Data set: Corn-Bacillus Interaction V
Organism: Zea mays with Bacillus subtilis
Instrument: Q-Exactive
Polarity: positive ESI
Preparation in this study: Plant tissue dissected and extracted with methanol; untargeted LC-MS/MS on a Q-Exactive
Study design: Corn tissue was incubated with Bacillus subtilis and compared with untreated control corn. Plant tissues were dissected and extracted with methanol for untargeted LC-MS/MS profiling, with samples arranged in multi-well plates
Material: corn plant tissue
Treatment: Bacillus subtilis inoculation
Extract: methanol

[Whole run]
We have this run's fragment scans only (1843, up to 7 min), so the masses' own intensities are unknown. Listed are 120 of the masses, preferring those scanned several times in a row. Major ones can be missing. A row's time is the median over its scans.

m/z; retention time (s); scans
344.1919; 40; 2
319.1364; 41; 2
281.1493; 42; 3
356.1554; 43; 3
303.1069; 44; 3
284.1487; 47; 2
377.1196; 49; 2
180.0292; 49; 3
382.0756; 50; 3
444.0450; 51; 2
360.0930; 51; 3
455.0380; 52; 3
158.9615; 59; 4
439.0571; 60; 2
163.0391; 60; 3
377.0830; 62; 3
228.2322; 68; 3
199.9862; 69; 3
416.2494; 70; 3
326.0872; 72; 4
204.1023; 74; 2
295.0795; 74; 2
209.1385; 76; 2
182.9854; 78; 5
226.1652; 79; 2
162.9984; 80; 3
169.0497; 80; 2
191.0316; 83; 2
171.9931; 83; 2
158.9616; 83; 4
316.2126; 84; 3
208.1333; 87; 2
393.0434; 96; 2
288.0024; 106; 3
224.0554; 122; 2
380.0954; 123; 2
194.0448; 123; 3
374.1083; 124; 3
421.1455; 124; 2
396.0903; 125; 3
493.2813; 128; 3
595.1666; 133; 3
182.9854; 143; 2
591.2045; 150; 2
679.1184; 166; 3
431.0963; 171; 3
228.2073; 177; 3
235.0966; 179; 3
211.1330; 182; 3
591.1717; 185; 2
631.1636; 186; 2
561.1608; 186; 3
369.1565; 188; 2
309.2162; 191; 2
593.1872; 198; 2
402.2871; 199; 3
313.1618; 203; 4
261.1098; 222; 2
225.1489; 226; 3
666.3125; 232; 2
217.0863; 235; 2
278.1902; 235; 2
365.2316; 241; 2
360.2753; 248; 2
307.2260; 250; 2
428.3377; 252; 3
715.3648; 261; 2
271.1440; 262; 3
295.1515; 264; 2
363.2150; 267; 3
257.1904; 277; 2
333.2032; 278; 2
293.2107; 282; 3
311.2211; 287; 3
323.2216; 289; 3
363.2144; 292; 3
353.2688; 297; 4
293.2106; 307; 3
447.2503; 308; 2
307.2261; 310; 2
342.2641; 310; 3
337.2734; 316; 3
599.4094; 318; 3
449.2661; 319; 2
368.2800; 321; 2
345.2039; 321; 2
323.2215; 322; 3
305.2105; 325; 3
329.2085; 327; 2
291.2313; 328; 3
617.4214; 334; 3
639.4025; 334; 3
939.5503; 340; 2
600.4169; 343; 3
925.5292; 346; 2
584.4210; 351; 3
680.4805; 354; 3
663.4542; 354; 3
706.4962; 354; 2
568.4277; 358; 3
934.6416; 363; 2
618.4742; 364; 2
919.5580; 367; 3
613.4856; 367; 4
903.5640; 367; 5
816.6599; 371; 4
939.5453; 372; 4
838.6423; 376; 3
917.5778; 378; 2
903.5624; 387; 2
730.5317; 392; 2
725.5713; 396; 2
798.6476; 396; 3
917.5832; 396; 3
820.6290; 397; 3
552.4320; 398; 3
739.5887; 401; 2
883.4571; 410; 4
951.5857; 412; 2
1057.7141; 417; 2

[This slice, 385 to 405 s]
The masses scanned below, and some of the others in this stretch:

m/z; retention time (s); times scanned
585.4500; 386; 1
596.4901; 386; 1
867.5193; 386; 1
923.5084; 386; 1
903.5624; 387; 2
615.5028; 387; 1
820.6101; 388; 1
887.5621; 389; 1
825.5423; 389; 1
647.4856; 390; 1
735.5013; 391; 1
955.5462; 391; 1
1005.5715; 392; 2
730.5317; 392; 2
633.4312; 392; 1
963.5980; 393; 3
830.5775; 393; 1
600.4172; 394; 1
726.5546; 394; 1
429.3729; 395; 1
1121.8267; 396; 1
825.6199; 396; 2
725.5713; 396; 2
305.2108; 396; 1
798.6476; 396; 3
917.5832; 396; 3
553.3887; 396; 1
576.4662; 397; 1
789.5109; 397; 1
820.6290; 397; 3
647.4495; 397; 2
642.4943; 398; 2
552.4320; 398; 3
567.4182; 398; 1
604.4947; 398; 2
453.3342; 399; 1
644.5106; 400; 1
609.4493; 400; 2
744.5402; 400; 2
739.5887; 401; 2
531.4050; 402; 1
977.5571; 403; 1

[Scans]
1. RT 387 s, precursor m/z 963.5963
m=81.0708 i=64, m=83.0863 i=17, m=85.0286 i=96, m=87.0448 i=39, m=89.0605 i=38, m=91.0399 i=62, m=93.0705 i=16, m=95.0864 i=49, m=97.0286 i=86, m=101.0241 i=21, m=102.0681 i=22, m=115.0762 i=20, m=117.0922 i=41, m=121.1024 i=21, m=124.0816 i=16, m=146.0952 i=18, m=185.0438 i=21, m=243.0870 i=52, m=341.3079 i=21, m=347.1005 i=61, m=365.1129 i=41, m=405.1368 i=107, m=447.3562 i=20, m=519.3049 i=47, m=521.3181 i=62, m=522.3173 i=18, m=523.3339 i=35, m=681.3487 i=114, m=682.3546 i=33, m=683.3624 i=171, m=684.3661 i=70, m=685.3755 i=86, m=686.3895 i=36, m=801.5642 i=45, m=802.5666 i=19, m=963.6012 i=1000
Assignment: By mass alone: 97.0286 C5H5O2+, 93.0705 C7H9+, 87.0448 C4H7O2+, 85.0286 C4H5O2+, 83.0863 C6H11+.

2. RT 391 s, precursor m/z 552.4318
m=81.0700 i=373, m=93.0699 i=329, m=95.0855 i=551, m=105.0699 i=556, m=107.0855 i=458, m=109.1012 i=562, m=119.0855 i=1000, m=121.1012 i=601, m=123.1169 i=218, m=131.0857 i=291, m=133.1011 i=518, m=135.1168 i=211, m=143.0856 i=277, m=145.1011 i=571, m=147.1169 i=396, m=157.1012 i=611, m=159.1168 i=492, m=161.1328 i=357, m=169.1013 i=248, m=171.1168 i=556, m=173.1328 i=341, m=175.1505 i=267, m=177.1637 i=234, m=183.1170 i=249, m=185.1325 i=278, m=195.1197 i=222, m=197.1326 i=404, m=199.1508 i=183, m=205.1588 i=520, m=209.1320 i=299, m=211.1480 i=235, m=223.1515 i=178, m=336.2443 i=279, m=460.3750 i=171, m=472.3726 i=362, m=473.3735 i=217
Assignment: By mass alone: 173.1328 C13H17+, 171.1168 C13H15+, 169.1013 C13H13+, 161.1328 C12H17+, 159.1168 C12H15+, 157.1012 C12H13+, 147.1169 C11H15+, 145.1011 C11H13+, 143.0856 C11H11+, 135.1168 C10H15+, 133.1011 C10H13+, 131.0857 C10H11+, 123.1169 C9H15+, 121.1012 C9H13+, 119.0855 C9H11+, 109.1012 C8H13+, 107.0855 C8H11+, 105.0699 C8H9+, 95.0855 C7H11+, 93.0699 C7H9+, 81.0700 C6H9+.

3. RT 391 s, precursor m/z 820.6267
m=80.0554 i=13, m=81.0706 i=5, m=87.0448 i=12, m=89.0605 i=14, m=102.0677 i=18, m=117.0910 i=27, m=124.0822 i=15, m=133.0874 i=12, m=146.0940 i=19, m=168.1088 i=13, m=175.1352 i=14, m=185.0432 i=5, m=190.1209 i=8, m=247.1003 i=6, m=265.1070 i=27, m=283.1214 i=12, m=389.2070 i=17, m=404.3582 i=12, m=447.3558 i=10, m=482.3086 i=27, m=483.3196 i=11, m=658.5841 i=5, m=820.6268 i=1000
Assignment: Probably HexCer 40:2;O3, C46H87NO9, as [M+Na]+. This ion alone may not settle the call. Estimated probability 0.90.
Assigned peaks: 81.0706: C6H9+; 87.0448: C4H7O2+; 117.0910: C6H13O2+; 146.0940: C8H13NNa+; 175.1352: C12H17N+•; 190.1209: C10H17NNaO+; 247.1003: C17H13NO+•; 265.1070: C14H17O5+; 283.1214: C17H17NO3+•; 482.3086: C24H45NNaO7+; 483.3196: C26H45NO7+•; 820.6268: C46H87NNaO9+ (precursor)

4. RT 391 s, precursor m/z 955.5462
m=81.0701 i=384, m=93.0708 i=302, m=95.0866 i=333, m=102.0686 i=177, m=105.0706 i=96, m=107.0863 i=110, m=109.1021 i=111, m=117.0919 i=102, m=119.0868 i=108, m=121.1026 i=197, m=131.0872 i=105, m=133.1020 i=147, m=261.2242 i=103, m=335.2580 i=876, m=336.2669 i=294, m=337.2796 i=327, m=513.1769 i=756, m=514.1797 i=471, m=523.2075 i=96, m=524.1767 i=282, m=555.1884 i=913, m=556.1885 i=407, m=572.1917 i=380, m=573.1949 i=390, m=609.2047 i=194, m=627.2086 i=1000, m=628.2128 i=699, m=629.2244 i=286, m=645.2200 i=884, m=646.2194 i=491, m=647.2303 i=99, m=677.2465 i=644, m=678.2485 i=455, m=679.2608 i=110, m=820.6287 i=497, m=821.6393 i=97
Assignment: By mass alone: 81.0701 C6H9+.

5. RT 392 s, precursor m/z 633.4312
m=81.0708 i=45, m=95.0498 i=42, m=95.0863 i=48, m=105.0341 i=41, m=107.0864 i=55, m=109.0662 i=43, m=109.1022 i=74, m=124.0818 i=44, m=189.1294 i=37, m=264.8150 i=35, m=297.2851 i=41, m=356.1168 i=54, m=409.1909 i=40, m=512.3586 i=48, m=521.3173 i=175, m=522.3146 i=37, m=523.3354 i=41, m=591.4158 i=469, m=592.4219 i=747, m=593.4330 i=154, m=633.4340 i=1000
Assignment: Tentative composition C35H62NaO8+. This scan alone may not settle the call. Some main peaks are unassigned, so the spectrum may be mixed.

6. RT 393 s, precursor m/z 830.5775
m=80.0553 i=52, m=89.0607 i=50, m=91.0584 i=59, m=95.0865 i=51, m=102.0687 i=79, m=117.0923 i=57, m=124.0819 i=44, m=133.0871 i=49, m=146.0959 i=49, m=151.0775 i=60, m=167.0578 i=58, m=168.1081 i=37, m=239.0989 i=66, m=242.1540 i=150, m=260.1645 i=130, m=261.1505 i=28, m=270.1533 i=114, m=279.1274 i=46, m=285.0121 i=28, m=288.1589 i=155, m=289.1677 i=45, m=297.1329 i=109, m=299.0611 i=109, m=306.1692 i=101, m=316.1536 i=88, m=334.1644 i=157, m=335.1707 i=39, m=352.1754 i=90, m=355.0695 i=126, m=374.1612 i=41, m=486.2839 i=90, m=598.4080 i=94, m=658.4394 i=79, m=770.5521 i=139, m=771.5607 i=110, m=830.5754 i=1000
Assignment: By mass alone: 146.0959 C10H12N+.

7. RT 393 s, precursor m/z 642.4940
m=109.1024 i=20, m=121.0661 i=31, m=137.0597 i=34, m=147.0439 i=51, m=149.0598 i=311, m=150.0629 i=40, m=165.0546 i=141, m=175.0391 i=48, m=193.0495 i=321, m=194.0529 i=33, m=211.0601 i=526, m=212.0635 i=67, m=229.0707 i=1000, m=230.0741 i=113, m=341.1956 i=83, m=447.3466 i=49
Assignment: Tentative composition C36H68NO8+. Estimated probability 0.67.
Assigned peaks: 147.0439: C9H7O2+; 149.0598: C9H9O2+; 165.0546: C9H9O3+; 175.0391: C10H7O3+; 193.0495: C10H9O4+; 211.0601: C10H11O5+; 229.0707: C10H13O6+; 341.1956: C18H29O6+
Ranked candidates for C36H64O8 [M+NH4]+: CC(C)CCCCCCCCCCOC(=O)C1CC(C(=O)O)C(C(=O)O)CC1C(=O)OCCCCCCCCCCC(C)C 11%; other 89%

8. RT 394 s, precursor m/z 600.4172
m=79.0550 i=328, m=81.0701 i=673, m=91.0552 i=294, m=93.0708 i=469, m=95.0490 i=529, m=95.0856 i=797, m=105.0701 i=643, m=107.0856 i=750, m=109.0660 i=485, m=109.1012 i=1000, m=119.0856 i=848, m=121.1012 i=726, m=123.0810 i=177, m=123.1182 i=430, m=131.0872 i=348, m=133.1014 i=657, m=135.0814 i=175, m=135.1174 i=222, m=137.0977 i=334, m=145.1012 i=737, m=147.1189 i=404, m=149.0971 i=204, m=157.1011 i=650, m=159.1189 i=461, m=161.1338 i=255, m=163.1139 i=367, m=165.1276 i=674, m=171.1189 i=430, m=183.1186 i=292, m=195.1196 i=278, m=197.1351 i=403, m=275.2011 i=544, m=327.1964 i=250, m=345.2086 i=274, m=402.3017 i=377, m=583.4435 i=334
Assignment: By mass alone: 165.1276 C11H17O+, 157.1011 C12H13+, 145.1012 C11H13+, 135.1174 C10H15+, 133.1014 C10H13+, 123.0810 C8H11O+, 121.1012 C9H13+, 119.0856 C9H11+, 109.1012 C8H13+, 107.0856 C8H11+, 105.0701 C8H9+, 95.0856 C7H11+, 95.0490 C6H7O+, 81.0701 C6H9+, 79.0550 C6H7+.

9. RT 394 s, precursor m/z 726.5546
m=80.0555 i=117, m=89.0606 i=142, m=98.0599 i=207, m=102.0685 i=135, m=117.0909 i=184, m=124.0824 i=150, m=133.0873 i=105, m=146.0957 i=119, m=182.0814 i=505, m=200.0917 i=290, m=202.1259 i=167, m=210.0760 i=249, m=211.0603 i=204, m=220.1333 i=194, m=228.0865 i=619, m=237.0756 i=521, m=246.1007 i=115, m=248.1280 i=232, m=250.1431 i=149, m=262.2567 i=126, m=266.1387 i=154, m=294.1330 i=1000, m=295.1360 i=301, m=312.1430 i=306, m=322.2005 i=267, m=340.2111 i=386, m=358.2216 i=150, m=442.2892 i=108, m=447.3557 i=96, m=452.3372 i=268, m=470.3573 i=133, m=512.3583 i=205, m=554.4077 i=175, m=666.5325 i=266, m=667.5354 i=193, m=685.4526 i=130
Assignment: Losses from the precursor: C2H4O2 to 666.5325. By mass alone: 146.0957 C10H12N+, 117.0909 C6H13O2+, 98.0599 C5H8NO+.

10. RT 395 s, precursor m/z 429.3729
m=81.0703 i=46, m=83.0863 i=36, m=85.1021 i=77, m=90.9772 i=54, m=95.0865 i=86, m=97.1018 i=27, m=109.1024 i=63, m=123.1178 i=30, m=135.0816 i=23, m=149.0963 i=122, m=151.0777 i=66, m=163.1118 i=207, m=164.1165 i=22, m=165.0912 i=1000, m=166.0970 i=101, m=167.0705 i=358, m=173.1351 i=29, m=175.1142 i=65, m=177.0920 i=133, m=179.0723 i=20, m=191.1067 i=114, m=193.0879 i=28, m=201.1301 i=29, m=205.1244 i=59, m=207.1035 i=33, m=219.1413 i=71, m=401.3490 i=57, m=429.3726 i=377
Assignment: Ion formula C29H49O2+; adduct and structure open. Estimated probability 0.94. Likely class: Prenol lipids. This scan alone may not settle the call.
Assigned peaks: 81.0703: C6H9+; 85.1021: C6H13+; 95.0865: C7H11+; 149.0963: C10H13O+; 163.1118: C11H15O+; 165.0912: C10H13O2+; 177.0920: C11H13O2+; 191.1067: C12H15O2+; 429.3726: C29H49O2+ (precursor)

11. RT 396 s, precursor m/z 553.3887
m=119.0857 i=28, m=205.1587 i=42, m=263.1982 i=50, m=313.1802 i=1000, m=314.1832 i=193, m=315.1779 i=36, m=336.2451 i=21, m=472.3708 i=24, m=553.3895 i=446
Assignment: Tentative composition C30H58NaO5S+. Estimated probability 0.71.
Assigned peaks: 205.1587: C14H21O+; 263.1982: C15H28NaO2+; 313.1802: C15H30NaO3S+; 553.3895: C30H58NaO5S+ (precursor)
Ranked candidates for C30H58O5S [M+Na]+: Didodecyl 3,3'-sulphinylbispropionate, CCCCCCCCCCCCOC(=O)CC[S+]([O-])CCC(=O)OCCCCCCCCCCCC 37%; other 63%

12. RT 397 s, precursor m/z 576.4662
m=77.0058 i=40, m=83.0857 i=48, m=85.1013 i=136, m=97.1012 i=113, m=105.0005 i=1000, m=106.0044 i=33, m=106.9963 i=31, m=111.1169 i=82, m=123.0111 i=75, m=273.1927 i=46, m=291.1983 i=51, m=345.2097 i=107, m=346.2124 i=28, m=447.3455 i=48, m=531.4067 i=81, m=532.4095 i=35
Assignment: C32H66NO5S+; most likely C32H62O5S as [M+NH4]+. No structure assigned. Estimated probability 0.81. Likely class: Carboxylic acids and derivatives.
Assigned peaks: 77.0058: C2H5OS+; 83.0857: C6H11+; 85.1013: C6H13+; 97.1012: C7H13+; 105.0005: C3H5O2S+; 111.1169: C8H15+; 123.0111: C3H7O3S+; 291.1983: C15H31O3S+; 531.4067: C30H59O5S+
Ranked candidates for C32H62O5S [M+NH4]+: CCCCCCCCCCCCCCOC(=O)CCS(=O)CCC(=O)OCCCCCCCCCCCC (in silico) 19%; other 81%

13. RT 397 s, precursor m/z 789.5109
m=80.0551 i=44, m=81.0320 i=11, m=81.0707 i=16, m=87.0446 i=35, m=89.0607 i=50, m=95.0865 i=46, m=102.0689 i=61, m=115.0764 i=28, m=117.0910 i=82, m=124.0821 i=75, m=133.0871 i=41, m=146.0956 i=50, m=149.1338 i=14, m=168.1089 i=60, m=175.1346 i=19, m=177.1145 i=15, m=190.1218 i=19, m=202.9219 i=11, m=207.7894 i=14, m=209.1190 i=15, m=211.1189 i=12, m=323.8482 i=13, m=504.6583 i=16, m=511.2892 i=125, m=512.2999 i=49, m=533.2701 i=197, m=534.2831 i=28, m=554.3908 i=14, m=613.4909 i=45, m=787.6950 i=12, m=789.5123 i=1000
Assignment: By mass alone: 117.0910 C6H13O2+, 87.0446 C4H7O2+.

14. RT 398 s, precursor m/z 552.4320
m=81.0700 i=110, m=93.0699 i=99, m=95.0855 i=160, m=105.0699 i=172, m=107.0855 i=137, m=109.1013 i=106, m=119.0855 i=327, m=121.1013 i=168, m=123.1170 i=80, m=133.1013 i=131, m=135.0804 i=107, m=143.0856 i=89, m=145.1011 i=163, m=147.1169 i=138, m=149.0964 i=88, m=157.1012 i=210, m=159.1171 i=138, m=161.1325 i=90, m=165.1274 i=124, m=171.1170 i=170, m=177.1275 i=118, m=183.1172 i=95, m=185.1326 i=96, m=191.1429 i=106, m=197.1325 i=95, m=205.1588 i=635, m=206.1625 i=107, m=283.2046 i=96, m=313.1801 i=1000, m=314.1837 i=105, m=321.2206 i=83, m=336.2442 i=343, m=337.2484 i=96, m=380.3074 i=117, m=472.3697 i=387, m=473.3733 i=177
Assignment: By mass alone: 171.1170 C13H15+, 165.1274 C11H17O+, 161.1325 C12H17+, 159.1171 C12H15+, 157.1012 C12H13+, 149.0964 C10H13O+, 147.1169 C11H15+, 145.1011 C11H13+, 143.0856 C11H11+, 135.0804 C9H11O+, 133.1013 C10H13+, 123.1170 C9H15+, 121.1013 C9H13+, 119.0855 C9H11+, 109.1013 C8H13+, 107.0855 C8H11+, 105.0699 C8H9+, 95.0855 C7H11+, 93.0699 C7H9+, 81.0700 C6H9+.

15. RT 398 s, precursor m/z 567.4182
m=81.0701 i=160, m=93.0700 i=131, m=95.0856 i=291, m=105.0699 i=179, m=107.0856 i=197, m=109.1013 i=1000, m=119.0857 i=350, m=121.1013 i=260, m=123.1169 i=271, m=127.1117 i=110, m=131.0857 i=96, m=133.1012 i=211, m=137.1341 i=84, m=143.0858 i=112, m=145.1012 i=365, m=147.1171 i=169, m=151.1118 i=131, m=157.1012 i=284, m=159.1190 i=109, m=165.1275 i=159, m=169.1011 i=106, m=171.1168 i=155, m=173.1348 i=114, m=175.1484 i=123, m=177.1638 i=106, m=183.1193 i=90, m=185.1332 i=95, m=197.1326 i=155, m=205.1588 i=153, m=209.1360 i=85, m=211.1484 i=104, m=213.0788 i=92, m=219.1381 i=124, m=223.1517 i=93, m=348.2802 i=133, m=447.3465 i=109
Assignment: C40H55O2+; most likely C40H54O2 as [M+H]+. No structure assigned. Estimated probability 0.82. Likely class: Prenol lipids.
Assigned peaks: 81.0701: C6H9+; 93.0700: C7H9+; 95.0856: C7H11+; 105.0699: C8H9+; 107.0856: C8H11+; 109.1013: C8H13+; 119.0857: C9H11+; 121.1013: C9H13+; 123.1169: C9H15+; 127.1117: C8H15O+; 131.0857: C10H11+; 133.1012: C10H13+; 143.0858: C11H11+; 145.1012: C11H13+; 147.1171: C11H15+; 151.1118: C10H15O+; 157.1012: C12H13+; 165.1275: C11H17O+; 169.1011: C13H13+; 171.1168: C13H15+; 175.1484: C13H19+; 177.1638: C13H21+; 185.1332: C14H17+; 197.1326: C15H17+; 205.1588: C14H21O+; 211.1484: C16H19+; 219.1381: C14H19O2+; 348.2802: C26H36+•

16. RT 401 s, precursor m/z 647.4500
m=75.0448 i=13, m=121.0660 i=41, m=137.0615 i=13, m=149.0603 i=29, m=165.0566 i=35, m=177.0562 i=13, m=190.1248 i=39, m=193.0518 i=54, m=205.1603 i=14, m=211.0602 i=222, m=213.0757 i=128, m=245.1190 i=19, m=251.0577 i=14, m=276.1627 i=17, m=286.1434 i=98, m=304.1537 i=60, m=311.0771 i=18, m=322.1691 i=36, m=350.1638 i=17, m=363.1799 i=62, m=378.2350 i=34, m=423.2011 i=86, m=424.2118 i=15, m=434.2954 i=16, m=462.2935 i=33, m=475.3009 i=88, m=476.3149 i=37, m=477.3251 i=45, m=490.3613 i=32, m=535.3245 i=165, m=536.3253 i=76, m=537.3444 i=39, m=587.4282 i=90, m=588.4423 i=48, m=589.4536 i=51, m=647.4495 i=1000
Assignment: Ion formula C36H64NaO8+; adduct and structure open. This scan alone may not settle the call.

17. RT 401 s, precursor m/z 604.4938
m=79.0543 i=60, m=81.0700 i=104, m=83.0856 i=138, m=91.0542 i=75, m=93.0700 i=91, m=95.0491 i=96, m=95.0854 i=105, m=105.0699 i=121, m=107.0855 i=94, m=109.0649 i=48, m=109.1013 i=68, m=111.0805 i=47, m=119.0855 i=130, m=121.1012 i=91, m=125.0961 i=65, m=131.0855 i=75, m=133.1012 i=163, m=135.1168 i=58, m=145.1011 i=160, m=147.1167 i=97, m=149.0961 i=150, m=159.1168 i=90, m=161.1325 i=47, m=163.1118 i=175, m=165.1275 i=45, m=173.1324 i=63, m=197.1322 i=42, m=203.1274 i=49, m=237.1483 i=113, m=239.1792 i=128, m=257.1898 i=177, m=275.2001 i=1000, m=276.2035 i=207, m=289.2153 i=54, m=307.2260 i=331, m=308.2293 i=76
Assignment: C37H66NO5+; most likely C37H62O5 as [M+NH4]+. No structure assigned. This scan alone may not settle the call. Estimated probability 0.71.
Assigned peaks: 79.0543: C6H7+; 81.0700: C6H9+; 83.0856: C6H11+; 91.0542: C7H7+; 93.0700: C7H9+; 95.0491: C6H7O+; 95.0854: C7H11+; 105.0699: C8H9+; 107.0855: C8H11+; 109.0649: C7H9O+; 109.1013: C8H13+; 111.0805: C7H11O+; 119.0855: C9H11+; 121.1012: C9H13+; 125.0961: C8H13O+; 131.0855: C10H11+; 133.1012: C10H13+; 135.1168: C10H15+; 145.1011: C11H13+; 147.1167: C11H15+; 149.0961: C10H13O+; 159.1168: C12H15+; 161.1325: C12H17+; 163.1118: C11H15O+; 165.1275: C11H17O+; 173.1324: C13H17+; 197.1322: C15H17+; 203.1274: C10H19O4+; 237.1483: C14H21O3+; 239.1792: C18H23+; 257.1898: C18H25O+; 275.2001: C18H27O2+; 289.2153: C19H29O2+; 307.2260: C19H31O3+

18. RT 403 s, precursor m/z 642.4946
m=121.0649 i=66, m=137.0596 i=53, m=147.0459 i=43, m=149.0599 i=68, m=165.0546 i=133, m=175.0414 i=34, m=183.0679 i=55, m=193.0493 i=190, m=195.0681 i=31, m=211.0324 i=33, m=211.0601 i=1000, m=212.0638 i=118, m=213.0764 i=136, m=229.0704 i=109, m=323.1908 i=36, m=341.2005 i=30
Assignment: [M+NH4]+ of C36H64O8; a weak lead is 4,6-bis(tridecoxycarbonyl)cyclohexane-1,3-dicarboxylic acid, CCCCCCCCCCCCCOC(=O)C1CC(C(=O)OCCCCCCCCCCCCC)C(C(=O)O)CC1C(=O)O or something close to it. Estimated probability 0.51. Likely class: Carboxylic acids and derivatives.
Assigned peaks: 121.0649: C8H9O+; 137.0596: C8H9O2+; 149.0599: C9H9O2+; 165.0546: C9H9O3+; 193.0493: C10H9O4+; 211.0601: C10H11O5+; 213.0764: C10H13O5+; 229.0704: C10H13O6+

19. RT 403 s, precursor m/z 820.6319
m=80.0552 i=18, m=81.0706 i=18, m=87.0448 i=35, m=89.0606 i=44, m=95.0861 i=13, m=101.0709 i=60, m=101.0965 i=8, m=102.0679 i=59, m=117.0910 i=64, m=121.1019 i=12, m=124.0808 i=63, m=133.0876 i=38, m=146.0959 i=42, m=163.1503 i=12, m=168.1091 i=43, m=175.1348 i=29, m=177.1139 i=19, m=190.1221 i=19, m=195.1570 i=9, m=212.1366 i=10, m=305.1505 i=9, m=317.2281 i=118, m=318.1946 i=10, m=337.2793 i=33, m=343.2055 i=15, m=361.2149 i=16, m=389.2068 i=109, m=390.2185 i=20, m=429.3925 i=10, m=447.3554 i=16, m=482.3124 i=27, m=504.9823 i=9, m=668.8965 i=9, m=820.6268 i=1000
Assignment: Tentative composition C46H87NNaO9+. This ion alone may not settle the call. Estimated probability 0.82.
Assigned peaks: 81.0706: C6H9+; 87.0448: C4H7O2+; 95.0861: C7H11+; 101.0965: C6H13O+; 117.0910: C6H13O2+; 121.1019: C9H13+; 146.0959: C10H12N+; 175.1348: C12H17N+•; 190.1221: C12H16NO+; 343.2055: C25H27O+; 429.3925: C26H53O4+; 482.3124: C26H44NO7+; 820.6268: C46H87NNaO9+ (precursor)

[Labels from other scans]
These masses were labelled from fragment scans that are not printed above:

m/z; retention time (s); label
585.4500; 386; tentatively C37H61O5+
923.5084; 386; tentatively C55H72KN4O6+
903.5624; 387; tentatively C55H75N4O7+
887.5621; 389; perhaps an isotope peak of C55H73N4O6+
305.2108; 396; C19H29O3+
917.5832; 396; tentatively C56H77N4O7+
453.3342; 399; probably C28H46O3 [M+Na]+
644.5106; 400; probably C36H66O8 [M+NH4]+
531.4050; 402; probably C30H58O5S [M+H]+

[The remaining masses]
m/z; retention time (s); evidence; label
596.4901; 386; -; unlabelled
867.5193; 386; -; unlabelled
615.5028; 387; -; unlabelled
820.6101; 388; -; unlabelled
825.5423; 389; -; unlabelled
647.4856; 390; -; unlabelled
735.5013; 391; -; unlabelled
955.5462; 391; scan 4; unlabelled
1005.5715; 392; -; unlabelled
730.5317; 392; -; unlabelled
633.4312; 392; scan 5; tentatively C35H62NaO8+ (the spectrum may be mixed)
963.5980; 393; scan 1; unlabelled
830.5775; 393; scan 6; unlabelled
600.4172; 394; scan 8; unlabelled
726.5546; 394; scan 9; unlabelled
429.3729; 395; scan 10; probably C29H49O2+
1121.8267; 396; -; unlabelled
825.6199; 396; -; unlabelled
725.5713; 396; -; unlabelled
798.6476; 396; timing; probably [M+H]+ of the molecule that gives 820.6290 (likely HexCer 40:2;O3)
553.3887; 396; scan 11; tentatively C30H58NaO5S+
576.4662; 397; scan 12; probably C32H62O5S [M+NH4]+
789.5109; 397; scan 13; unlabelled
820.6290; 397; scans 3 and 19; likely HexCer 40:2;O3, C46H87NO9 [M+Na]+
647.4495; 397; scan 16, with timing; probably [M+Na]+ of the molecule that gives 642.4943 (C36H64O8), usually a lab contaminant
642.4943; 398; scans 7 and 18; tentatively 4,6-bis(tridecoxycarbonyl)cyclohexane-1,3-dicarboxylic acid or an isomer, C36H64O8 [M+NH4]+, usually a lab contaminant
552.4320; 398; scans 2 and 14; unlabelled
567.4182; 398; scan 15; probably C40H54O2 [M+H]+
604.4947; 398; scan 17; probably C37H62O5 [M+NH4]+
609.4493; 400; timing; probably [M+Na]+ of the molecule that gives 604.4947 (C37H62O5)
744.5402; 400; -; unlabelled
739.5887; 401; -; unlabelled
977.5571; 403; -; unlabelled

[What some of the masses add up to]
- At 397 s, 2 masses probably come from one molecule, likely HexCer 40:2;O3 (C46H87NO9): 820.6290 [M+Na]+ and 798.6476 [M+H]+.
- At 398 s, 2 masses probably come from one molecule, tentatively 4,6-bis(tridecoxycarbonyl)cyclohexane-1,3-dicarboxylic acid or an isomer (C36H64O8), usually a lab contaminant: 642.4943 [M+NH4]+ and 647.4495 [M+Na]+.
- At 398 s, 2 masses probably come from one molecule, C37H62O5: 604.4947 [M+NH4]+ and 609.4493 [M+Na]+.